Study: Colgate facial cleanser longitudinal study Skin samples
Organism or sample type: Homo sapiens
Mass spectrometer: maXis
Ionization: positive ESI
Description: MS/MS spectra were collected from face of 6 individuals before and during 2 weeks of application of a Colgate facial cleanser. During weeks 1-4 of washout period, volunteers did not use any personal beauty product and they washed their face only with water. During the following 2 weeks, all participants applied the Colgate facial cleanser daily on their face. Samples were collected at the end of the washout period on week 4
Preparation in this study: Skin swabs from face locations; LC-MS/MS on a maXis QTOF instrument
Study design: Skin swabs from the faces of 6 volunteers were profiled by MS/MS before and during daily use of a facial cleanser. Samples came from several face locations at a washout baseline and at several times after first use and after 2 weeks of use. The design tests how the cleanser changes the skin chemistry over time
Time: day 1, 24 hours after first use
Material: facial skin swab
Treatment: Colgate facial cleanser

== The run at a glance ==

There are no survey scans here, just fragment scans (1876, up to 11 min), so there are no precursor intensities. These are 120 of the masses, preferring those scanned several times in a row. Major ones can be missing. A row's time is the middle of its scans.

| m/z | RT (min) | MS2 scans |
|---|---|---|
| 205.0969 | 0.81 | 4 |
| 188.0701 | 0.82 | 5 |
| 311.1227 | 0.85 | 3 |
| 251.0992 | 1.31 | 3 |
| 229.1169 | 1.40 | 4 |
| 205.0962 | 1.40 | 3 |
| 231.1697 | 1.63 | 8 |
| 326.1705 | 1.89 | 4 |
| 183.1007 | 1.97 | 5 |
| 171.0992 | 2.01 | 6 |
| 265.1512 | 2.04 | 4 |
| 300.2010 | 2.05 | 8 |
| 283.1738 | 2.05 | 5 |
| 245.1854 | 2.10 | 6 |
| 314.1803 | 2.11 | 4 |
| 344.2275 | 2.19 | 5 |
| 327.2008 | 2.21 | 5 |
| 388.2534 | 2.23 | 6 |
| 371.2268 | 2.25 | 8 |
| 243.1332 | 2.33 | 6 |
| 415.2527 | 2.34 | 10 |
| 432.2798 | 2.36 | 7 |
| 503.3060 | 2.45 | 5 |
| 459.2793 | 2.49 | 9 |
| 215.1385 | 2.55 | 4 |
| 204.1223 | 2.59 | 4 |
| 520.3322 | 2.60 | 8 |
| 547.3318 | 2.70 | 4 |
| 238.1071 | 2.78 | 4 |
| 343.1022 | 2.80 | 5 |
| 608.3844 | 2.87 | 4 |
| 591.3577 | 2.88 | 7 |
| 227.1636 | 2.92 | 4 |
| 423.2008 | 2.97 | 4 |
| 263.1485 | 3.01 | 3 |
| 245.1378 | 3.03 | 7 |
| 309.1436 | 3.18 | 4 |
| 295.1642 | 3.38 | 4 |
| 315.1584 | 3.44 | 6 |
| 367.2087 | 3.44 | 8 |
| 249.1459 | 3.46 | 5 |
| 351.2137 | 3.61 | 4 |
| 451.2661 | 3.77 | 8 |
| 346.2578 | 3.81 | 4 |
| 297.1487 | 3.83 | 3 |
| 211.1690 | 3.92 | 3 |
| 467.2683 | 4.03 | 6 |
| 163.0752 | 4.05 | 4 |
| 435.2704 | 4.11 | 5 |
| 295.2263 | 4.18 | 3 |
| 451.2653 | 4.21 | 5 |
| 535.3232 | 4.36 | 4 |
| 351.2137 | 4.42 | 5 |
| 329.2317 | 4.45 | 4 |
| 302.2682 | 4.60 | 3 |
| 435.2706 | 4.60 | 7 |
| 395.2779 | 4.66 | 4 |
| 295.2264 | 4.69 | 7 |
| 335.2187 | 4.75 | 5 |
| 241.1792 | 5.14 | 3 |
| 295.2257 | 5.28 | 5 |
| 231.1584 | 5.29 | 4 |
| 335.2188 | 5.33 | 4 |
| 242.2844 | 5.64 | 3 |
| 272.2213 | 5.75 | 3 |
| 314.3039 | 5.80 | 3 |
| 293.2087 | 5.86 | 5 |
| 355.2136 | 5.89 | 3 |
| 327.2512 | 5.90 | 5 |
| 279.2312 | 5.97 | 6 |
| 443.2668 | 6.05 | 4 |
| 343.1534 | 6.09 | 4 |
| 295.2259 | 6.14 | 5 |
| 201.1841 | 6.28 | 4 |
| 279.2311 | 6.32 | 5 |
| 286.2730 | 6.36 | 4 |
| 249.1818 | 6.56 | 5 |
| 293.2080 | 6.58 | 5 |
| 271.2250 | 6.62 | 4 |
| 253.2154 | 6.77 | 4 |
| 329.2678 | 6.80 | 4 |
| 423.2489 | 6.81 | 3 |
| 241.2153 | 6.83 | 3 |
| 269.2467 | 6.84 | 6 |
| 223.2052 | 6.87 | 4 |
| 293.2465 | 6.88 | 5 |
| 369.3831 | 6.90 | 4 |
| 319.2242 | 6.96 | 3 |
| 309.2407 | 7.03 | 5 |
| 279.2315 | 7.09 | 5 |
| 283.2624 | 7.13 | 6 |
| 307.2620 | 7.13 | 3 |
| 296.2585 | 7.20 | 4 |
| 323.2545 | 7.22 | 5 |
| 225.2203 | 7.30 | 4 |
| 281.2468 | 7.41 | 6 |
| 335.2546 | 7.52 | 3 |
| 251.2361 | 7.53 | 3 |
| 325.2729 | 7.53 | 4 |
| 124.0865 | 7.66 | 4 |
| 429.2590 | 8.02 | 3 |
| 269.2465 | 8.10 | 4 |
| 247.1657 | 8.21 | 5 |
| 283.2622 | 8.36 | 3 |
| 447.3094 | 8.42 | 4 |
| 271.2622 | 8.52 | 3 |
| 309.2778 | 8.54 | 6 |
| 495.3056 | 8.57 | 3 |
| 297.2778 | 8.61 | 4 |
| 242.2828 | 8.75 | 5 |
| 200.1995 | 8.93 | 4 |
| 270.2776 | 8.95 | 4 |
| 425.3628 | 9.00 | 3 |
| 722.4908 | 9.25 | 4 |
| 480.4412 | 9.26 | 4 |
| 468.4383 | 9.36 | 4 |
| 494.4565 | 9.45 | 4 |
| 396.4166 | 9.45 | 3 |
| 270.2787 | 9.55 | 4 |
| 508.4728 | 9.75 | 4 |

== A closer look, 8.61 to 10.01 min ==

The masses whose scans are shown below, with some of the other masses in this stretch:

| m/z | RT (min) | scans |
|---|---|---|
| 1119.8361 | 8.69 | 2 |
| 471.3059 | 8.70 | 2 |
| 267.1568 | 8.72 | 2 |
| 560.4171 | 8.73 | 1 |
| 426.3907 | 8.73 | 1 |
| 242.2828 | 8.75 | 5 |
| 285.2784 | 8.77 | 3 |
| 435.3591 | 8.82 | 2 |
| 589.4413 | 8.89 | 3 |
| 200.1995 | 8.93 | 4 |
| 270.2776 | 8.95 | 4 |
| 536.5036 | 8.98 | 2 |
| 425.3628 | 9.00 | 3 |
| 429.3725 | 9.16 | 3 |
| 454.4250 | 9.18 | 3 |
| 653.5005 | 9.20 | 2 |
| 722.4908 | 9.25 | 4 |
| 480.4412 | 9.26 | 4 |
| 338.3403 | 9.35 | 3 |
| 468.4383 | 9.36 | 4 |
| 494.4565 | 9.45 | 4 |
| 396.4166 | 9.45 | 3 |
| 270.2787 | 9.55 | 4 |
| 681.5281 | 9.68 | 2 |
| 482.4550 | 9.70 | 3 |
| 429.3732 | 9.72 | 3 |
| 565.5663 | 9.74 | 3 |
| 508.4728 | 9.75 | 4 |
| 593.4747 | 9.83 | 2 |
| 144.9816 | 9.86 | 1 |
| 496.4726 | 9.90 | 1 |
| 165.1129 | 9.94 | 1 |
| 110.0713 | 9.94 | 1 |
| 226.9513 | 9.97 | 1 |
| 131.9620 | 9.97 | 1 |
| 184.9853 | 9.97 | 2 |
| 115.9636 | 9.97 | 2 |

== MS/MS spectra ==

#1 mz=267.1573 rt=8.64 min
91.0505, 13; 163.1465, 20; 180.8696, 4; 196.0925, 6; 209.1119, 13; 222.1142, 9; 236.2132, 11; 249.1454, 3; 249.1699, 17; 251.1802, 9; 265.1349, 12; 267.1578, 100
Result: The ion is C15H23O4+. This scan alone may not settle the call.

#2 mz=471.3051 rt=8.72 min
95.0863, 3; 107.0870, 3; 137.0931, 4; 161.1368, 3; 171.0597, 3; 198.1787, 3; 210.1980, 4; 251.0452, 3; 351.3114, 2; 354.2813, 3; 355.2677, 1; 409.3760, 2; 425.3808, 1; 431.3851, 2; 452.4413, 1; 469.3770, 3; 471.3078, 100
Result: Ion formula probably C27H44NaO5+. Another ion of the same compound would help confirm this.

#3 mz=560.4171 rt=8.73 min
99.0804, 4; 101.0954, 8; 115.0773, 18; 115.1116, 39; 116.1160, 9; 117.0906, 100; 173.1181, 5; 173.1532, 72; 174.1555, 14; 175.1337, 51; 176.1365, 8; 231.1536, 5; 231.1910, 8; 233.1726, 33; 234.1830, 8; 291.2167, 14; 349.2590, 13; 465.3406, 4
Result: By mass alone: 173.1532 C10H21O2+, 115.1116 C7H15O+.

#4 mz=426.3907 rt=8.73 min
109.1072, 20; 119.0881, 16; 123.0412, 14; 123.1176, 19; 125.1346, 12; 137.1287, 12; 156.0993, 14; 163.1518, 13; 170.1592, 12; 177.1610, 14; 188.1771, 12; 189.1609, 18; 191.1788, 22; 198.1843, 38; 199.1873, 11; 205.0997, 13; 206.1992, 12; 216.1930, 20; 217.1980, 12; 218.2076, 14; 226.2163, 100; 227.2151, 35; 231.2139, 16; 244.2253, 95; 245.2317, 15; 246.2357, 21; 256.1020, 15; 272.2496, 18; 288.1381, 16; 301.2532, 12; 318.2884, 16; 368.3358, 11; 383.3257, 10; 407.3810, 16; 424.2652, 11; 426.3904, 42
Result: Ion formula probably C26H52NO3+. This scan alone may not settle the call.

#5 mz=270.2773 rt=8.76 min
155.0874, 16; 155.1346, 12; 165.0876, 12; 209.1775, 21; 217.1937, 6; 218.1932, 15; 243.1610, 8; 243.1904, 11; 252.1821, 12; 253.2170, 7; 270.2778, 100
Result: Ion formula probably C17H36NO+. This scan alone may not settle the call.

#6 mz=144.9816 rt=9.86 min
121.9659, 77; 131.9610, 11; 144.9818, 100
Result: Reads as inorganic or metal-containing ion.

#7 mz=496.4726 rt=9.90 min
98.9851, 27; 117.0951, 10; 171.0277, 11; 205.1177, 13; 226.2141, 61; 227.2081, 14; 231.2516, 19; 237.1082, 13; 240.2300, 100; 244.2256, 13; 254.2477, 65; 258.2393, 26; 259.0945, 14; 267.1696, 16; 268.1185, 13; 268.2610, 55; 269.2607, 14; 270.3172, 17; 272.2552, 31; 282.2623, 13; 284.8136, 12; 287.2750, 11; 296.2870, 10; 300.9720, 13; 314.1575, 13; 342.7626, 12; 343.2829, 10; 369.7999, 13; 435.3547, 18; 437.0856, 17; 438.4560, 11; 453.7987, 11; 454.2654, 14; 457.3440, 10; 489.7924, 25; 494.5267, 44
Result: Ion formula probably C31H62NO3+. This scan alone may not settle the call. Some main peaks are unassigned, so the spectrum may be mixed.

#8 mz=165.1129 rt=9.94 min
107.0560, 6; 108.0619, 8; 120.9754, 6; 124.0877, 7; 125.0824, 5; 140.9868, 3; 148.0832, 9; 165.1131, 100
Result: Ion formula probably C8H13N4+.

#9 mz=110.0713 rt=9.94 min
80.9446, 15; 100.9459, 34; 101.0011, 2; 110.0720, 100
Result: Ion formula probably C5H8N3+.

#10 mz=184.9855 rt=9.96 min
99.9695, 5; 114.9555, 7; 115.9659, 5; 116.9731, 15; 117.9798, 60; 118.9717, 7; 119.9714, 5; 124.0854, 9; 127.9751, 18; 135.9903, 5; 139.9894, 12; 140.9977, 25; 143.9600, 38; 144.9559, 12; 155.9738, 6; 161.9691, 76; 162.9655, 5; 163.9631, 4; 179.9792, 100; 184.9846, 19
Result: Reads as inorganic or metal-containing ion.

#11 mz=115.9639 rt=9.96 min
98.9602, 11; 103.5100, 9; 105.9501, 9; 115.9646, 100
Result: Reads as inorganic or metal-containing ion. This scan alone may not settle the call.

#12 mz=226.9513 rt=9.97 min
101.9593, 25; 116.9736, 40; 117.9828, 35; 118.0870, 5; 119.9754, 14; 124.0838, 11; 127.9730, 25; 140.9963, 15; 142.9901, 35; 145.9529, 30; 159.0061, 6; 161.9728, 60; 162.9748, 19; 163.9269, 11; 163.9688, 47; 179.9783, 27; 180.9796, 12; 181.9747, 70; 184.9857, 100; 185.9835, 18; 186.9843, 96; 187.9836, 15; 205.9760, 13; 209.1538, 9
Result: Reads as salt cluster ion.

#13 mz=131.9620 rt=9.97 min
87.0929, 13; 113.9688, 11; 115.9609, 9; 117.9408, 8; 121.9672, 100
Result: Reads as inorganic or metal-containing ion.

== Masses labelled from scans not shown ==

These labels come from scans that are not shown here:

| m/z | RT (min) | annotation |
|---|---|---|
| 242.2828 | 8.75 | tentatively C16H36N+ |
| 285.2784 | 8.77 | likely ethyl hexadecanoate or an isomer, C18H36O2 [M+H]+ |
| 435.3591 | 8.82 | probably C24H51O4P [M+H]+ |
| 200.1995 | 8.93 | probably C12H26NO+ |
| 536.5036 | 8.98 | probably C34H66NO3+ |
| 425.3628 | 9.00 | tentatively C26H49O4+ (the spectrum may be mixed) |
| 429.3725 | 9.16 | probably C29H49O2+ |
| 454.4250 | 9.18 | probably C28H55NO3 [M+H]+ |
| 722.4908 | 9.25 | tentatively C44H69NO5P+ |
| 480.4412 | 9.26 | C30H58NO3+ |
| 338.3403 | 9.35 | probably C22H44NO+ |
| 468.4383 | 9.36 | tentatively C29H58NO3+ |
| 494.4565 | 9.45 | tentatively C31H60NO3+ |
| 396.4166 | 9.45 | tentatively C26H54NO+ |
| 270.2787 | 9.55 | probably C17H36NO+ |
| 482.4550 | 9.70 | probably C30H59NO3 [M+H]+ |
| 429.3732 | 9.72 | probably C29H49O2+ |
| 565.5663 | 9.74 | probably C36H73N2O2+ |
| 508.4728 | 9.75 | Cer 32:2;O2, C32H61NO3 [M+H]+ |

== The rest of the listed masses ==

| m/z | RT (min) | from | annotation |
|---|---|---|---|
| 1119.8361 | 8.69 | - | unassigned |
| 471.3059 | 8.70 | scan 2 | tentatively C27H44NaO5+ |
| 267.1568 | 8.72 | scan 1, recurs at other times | probably C15H23O4+ (perhaps background, or a peak's tail) |
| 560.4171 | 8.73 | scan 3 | unassigned |
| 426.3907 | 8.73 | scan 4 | tentatively C26H52NO3+ |
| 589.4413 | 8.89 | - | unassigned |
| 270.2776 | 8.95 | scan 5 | tentatively C17H36NO+ |
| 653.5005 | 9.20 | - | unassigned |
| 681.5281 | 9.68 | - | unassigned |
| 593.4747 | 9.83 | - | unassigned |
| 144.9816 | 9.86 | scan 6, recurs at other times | probably an inorganic or metal-containing ion (perhaps background, or a peak's tail) |
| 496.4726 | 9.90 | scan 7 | tentatively C31H62NO3+ (the spectrum may be mixed) |
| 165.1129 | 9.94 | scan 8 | tentatively C8H13N4+ |
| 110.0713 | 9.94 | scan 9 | tentatively C5H8N3+ |
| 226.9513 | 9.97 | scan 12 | probably a salt cluster ion |
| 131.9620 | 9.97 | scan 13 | probably an inorganic or metal-containing ion |
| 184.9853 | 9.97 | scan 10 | probably an inorganic or metal-containing ion |
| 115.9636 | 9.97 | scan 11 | probably an inorganic or metal-containing ion |